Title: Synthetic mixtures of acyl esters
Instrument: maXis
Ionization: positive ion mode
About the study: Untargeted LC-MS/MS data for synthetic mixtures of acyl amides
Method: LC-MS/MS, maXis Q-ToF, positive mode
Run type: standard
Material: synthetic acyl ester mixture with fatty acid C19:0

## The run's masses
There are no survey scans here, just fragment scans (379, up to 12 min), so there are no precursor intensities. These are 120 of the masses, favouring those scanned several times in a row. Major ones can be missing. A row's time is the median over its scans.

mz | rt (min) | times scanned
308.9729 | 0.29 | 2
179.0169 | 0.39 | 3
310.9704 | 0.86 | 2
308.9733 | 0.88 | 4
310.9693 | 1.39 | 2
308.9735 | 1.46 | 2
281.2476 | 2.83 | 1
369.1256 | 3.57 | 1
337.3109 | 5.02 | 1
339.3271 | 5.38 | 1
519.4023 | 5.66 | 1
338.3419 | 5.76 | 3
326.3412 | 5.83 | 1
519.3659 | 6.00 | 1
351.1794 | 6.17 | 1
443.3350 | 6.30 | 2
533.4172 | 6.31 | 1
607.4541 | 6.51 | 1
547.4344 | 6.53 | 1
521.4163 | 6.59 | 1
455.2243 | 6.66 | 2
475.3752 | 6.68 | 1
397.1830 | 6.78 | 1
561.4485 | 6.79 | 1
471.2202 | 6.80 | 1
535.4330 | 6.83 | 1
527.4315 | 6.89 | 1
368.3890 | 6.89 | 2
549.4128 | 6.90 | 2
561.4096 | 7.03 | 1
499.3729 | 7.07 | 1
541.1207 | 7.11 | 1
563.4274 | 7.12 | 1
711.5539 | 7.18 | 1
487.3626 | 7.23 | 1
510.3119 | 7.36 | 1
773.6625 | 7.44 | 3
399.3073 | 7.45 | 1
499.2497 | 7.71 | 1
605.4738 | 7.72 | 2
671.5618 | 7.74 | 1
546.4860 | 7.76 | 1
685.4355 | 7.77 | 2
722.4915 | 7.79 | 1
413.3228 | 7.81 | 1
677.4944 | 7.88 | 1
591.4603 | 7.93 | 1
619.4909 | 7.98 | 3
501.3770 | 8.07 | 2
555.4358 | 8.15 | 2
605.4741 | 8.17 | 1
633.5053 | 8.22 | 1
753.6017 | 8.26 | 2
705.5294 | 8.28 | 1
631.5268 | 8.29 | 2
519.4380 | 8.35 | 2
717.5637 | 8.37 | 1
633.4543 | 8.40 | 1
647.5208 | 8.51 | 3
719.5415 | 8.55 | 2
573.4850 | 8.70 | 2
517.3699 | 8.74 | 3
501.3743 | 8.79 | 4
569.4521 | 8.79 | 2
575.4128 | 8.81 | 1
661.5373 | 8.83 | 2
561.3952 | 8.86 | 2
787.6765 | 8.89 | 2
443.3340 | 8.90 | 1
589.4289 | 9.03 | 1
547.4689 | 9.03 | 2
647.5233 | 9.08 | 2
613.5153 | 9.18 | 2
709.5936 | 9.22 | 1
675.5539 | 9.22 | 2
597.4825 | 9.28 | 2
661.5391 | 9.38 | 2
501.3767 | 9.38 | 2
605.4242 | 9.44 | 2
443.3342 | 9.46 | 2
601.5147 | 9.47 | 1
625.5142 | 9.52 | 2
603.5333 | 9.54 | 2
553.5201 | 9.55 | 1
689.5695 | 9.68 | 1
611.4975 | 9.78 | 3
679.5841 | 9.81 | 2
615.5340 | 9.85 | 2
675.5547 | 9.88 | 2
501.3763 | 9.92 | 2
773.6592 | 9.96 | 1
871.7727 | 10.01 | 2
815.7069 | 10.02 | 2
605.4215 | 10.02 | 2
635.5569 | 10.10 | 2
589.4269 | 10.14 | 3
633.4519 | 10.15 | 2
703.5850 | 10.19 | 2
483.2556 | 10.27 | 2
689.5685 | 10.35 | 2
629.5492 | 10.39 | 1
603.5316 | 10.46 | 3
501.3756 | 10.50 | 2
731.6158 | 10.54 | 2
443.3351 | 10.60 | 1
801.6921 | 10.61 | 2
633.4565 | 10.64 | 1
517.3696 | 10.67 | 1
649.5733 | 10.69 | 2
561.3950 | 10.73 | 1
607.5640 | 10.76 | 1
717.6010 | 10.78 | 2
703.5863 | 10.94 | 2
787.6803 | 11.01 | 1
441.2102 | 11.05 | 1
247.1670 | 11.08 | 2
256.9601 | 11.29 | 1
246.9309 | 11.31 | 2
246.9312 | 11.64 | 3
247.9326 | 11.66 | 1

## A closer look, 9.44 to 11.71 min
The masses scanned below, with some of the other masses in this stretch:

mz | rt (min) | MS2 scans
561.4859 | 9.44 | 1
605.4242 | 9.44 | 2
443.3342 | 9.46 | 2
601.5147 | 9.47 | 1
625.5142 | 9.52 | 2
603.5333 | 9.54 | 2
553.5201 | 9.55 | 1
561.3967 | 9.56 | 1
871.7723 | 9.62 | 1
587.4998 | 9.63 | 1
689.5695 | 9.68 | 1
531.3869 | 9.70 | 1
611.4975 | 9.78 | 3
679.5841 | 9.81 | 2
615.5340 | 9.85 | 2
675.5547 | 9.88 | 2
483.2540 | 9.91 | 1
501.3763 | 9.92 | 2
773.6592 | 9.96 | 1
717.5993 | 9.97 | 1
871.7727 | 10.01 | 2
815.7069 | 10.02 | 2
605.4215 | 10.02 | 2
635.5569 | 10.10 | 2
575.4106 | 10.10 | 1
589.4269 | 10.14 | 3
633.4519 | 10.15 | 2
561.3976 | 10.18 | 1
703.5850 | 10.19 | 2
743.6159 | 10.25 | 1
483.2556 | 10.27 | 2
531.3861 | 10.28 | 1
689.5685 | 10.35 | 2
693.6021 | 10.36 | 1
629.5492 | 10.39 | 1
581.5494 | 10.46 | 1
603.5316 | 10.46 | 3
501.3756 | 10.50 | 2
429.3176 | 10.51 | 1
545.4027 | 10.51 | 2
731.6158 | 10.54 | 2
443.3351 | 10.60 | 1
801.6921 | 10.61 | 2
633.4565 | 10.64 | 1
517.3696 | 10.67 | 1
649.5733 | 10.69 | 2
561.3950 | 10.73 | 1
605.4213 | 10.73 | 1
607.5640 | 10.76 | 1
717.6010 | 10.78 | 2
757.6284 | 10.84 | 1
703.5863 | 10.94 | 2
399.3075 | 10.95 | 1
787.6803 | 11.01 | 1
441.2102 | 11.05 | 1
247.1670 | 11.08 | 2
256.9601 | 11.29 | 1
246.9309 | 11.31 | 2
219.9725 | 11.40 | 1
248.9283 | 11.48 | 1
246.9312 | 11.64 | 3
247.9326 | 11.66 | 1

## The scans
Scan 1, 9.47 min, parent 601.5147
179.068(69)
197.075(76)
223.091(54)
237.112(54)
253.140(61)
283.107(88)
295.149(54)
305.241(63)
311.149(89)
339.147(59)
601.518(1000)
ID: Best ion formula, uncertain: C37H70NaO4+. Another ion of the same compound would help confirm this.

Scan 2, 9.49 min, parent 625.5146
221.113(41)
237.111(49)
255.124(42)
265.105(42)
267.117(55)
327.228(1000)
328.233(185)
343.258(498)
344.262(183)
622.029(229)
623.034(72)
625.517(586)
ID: Best ion formula, uncertain: C39H70NaO4+. Another ion of the same compound would help confirm this.

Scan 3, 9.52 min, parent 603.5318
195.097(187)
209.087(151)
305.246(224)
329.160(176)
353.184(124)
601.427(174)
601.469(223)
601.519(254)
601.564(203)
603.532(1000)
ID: Best ion formula, uncertain: C39H71O4+. A better scan would help confirm this.

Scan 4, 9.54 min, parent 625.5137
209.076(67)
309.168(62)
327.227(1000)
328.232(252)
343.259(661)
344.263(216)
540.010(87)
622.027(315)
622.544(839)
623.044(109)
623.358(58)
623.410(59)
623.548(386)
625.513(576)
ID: Best ion formula, uncertain: C39H70NaO4+. Another ion of the same compound would help confirm this.

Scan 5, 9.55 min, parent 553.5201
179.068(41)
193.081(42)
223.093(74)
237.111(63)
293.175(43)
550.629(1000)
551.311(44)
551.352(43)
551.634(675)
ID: Reads as inorganic or metal-containing ion. A better scan would help confirm this. (p = 0.78)

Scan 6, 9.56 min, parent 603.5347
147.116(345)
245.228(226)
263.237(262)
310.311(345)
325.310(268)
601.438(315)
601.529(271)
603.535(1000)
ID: Best ion formula, uncertain: C39H71O4+.

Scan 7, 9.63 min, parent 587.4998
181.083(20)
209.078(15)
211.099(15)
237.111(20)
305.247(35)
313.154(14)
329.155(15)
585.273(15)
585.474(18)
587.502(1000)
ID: Best ion formula, uncertain: C36H68NaO4+. A better scan would help confirm this.

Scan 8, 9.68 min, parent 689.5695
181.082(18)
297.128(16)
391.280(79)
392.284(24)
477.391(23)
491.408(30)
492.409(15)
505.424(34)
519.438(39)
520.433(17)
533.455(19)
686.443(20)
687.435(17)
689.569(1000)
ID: Best ion formula, uncertain: C43H77O6+. A better scan would help confirm this.

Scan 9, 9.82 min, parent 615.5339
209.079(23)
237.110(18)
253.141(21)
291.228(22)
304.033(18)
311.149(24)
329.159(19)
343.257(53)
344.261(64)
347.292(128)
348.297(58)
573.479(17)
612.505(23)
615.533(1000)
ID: Best ion formula, uncertain: C38H72NaO4+. Another ion of the same compound would help confirm this.

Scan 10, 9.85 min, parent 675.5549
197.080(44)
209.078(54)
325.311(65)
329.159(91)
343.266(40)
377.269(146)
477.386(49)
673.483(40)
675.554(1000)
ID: Best ion formula, uncertain: C42H75O6+.

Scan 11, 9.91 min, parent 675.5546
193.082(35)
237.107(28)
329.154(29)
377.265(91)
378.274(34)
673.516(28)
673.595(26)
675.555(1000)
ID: Best ion formula, uncertain: C40H76NaO6+. A better scan would help confirm this. (p = 0.84).
Annotated peaks:
- 193.082 C9H14NaO3+
- 377.265 C21H38NaO4+
- 675.555 C40H76NaO6+ (precursor)

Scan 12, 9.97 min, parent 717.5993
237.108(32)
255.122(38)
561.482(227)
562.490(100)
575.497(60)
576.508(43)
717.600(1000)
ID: Best ion formula, uncertain: C43H82NaO6+. (p = 0.71).
Annotated peaks:
- 237.108 C11H18NaO4+
- 255.122 C13H19O5+
- 561.482 C34H66NaO4+
- 717.600 C43H82NaO6+ (precursor)

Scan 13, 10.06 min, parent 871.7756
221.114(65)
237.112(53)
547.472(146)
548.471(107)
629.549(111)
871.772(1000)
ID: Likely formula C56H102O6 ([M+H]+, ion C56H103O6+). (p = 0.81).
Annotated peaks:
- 237.112 C13H17O4+
- 547.472 C35H63O4+
- 629.549 C41H73O4+
- 871.772 C56H103O6+ (precursor)

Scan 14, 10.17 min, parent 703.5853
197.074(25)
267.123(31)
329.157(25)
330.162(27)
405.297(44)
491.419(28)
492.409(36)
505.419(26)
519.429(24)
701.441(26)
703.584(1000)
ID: Best ion formula, uncertain: C42H80NaO6+. A better scan would help confirm this.

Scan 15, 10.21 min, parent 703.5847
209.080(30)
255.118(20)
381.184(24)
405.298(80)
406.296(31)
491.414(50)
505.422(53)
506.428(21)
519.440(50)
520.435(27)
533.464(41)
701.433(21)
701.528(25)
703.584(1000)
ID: Best ion formula, uncertain: C42H80NaO6+. A better scan would help confirm this.

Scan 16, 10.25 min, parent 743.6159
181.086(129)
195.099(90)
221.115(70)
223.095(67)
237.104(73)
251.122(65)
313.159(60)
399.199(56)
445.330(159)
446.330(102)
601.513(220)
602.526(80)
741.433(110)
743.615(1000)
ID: Best ion formula, uncertain: C45H84NaO6+.
Annotated peaks:
- 181.086 C10H13O3+
- 195.099 C9H16NaO3+
- 221.115 C11H18NaO3+
- 223.095 C10H16NaO4+
- 445.330 C26H46NaO4+
- 601.513 C37H70NaO4+
- 743.615 C45H84NaO6+ (precursor)

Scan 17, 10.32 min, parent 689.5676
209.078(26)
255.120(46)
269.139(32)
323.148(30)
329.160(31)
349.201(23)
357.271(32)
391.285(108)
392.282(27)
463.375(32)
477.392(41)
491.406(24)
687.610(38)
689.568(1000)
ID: Best ion formula, uncertain: C41H78NaO6+. A better scan would help confirm this.

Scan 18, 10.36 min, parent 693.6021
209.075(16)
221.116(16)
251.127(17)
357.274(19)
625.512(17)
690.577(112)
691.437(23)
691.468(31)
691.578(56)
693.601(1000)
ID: Best ion formula, uncertain: C43H81O6+. Another ion of the same compound would help confirm this.

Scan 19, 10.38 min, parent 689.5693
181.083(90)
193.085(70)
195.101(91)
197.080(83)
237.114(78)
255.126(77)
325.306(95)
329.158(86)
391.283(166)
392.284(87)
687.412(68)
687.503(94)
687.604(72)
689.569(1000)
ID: Best ion formula, uncertain: C41H78NaO6+. A better scan would help confirm this.

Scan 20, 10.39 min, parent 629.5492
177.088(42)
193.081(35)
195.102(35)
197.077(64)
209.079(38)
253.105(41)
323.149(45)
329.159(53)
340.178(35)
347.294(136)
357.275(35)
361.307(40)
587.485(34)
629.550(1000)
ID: Best ion formula, uncertain: C39H74NaO4+. Another ion of the same compound would help confirm this. (p = 0.70).
Annotated peaks:
- 177.088 C9H14NaO2+
- 195.102 C11H15O3+
- 197.077 C8H14NaO4+
- 347.294 C23H39O2+
- 357.275 C22H38NaO2+
- 361.307 C22H42NaO2+
- 629.550 C39H74NaO4+ (precursor)

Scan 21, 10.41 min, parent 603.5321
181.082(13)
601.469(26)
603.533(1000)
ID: Composition C37H72NaO4+; not identified further. Another ion of the same compound would help confirm this.

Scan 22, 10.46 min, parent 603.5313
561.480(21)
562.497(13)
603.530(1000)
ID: Composition C37H72NaO4+; not identified further. Another ion of the same compound would help confirm this.

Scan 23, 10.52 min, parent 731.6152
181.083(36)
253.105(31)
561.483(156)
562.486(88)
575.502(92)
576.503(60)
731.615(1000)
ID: Best ion formula, uncertain: C44H84NaO6+.
Annotated peaks:
- 181.083 C8H14NaO3+
- 253.105 C11H18NaO5+
- 561.483 C34H66NaO4+
- 731.615 C44H84NaO6+ (precursor)

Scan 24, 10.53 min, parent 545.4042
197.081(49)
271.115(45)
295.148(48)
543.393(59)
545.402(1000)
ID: Best ion formula, uncertain: C30H57O8+.

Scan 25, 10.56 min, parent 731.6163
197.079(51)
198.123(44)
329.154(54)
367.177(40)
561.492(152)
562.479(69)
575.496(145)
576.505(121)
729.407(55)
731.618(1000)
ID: Best ion formula, uncertain: C44H84NaO6+. A better scan would help confirm this.

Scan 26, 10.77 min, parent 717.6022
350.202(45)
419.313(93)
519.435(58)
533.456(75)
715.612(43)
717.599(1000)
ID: Likely formula C43H82O6 ([M+Na]+, ion C43H82NaO6+). (p = 0.74). Likely class: Glycerolipids. A better scan would help confirm this.
Annotated peaks:
- 419.313 C24H44NaO4+
- 519.435 C31H60NaO4+
- 533.456 C34H61O4+
- 717.599 C43H82NaO6+ (precursor)

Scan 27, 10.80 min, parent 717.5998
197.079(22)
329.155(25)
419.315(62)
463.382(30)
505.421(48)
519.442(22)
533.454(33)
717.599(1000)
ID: Best ion formula, uncertain: C43H82NaO6+. (p = 0.79).
Annotated peaks:
- 197.079 C8H14NaO4+
- 505.421 C30H58NaO4+
- 519.442 C33H59O4+
- 717.599 C43H82NaO6+ (precursor)

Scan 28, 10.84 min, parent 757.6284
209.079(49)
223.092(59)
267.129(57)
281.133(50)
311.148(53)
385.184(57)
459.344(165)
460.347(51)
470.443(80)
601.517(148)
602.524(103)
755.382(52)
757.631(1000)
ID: Best ion formula, uncertain: C46H86NaO6+.
Annotated peaks:
- 209.079 C11H13O4+
- 459.344 C27H48NaO4+
- 757.631 C46H86NaO6+ (precursor)

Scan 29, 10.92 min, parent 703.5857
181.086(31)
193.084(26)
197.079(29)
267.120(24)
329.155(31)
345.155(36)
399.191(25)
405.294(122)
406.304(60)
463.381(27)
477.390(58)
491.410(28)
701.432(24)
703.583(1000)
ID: Best ion formula, uncertain: C42H80NaO6+.

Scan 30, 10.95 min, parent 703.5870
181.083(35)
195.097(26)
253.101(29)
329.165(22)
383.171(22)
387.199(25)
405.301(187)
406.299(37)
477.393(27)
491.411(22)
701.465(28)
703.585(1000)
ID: Best ion formula, uncertain: C42H80NaO6+. A better scan would help confirm this.

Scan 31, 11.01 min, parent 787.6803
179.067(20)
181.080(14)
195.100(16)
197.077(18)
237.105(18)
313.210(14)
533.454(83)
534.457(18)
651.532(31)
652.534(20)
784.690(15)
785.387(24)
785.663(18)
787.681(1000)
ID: Best ion formula, uncertain: C50H91O6+.

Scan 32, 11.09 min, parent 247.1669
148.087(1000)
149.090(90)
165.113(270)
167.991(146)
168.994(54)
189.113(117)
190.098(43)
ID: Formula candidates: C12H19N6+ 0.65. If C12H19N6+: fragments: 189.113 C10H13N4+, 165.113 C8H13N4+, 148.087 C8H10N3+. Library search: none.

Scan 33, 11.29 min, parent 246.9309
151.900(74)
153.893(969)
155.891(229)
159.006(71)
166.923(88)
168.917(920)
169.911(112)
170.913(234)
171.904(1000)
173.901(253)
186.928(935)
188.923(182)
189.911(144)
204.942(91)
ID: Reads as inorganic or metal-containing ion. (p = 0.80)

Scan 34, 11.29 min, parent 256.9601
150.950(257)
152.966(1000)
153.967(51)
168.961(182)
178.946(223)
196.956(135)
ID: Reads as inorganic or metal-containing ion. (p = 0.80)

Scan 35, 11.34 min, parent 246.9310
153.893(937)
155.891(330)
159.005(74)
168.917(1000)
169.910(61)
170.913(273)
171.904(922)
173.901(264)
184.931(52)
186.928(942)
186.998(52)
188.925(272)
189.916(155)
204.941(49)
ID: Reads as inorganic or metal-containing ion. (p = 0.80)

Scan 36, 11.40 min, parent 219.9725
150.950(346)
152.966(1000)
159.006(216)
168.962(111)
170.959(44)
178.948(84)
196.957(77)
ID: Reads as inorganic or metal-containing ion. (p = 0.80)

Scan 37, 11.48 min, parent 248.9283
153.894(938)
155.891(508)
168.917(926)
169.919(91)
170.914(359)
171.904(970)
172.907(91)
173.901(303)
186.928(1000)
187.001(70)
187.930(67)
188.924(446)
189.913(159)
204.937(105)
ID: Reads as inorganic or metal-containing ion. (p = 0.80)

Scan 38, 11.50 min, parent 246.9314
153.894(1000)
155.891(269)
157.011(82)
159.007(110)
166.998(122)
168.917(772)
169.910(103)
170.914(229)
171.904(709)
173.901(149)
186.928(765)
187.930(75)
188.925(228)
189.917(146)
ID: Reads as inorganic or metal-containing ion. (p = 0.80)

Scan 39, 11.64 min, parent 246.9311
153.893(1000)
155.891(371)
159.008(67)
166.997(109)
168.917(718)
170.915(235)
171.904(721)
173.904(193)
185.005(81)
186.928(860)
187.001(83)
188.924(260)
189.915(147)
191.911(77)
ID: Reads as inorganic or metal-containing ion. (p = 0.80)

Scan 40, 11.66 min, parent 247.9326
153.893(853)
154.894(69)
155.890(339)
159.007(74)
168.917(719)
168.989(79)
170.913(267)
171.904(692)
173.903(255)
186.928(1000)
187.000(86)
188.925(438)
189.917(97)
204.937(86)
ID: Reads as inorganic or metal-containing ion. (p = 0.80)

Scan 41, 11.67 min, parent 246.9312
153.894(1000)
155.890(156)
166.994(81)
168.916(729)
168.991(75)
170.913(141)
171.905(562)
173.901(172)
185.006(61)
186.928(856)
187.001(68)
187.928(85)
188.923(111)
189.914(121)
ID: Reads as inorganic or metal-containing ion. (p = 0.80)

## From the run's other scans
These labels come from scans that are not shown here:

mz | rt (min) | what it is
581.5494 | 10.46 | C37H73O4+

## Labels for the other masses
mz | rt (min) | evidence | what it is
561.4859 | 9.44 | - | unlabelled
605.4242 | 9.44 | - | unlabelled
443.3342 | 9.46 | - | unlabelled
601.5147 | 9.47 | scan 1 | tentatively C37H70NaO4+
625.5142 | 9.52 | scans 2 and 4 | tentatively C39H70NaO4+
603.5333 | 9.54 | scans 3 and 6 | tentatively C39H71O4+
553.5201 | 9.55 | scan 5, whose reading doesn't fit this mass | unlabelled
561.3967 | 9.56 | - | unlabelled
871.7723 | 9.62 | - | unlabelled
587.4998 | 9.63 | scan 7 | tentatively C36H68NaO4+
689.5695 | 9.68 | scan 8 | tentatively C43H77O6+
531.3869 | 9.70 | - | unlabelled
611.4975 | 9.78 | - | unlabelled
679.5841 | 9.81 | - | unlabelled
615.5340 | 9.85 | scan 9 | tentatively C38H72NaO4+
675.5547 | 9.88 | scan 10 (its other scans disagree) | tentatively C42H75O6+
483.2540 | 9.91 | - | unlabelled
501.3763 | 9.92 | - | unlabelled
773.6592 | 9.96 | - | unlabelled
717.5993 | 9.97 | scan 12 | tentatively C43H82NaO6+
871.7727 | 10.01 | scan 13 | probably C56H102O6 [M+H]+
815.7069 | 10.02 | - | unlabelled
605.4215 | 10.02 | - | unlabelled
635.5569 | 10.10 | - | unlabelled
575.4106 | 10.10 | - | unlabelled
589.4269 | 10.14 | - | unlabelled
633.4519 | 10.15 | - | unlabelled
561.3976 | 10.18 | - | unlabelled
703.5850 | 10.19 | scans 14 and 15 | tentatively C42H80NaO6+
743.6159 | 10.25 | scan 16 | tentatively C45H84NaO6+
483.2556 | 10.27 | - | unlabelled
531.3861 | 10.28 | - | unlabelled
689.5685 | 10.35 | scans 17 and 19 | tentatively C41H78NaO6+
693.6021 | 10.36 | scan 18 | tentatively C43H81O6+
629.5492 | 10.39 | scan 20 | tentatively C39H74NaO4+
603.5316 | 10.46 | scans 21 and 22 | probably C37H72NaO4+
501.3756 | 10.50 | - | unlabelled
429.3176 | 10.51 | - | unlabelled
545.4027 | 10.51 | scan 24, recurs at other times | tentatively C30H57O8+ (perhaps background, or a peak's tail)
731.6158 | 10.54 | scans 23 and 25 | tentatively C44H84NaO6+
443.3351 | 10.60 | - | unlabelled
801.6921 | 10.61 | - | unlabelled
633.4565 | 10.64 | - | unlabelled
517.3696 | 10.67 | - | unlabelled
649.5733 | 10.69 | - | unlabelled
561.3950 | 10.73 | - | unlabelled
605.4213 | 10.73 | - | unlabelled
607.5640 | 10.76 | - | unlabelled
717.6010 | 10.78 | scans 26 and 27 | probably C43H82O6 [M+Na]+
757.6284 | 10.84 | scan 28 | tentatively C46H86NaO6+
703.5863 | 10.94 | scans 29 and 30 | tentatively C42H80NaO6+
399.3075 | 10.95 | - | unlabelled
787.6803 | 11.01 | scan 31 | tentatively C50H91O6+
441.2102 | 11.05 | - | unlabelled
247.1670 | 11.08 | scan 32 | unlabelled
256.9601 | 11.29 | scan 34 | probably an inorganic or metal-containing ion
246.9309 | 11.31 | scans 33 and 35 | probably an inorganic or metal-containing ion
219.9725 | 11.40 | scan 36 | probably an inorganic or metal-containing ion
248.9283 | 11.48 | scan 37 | probably an inorganic or metal-containing ion
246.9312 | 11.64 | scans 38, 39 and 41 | probably an inorganic or metal-containing ion
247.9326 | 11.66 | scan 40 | probably an inorganic or metal-containing ion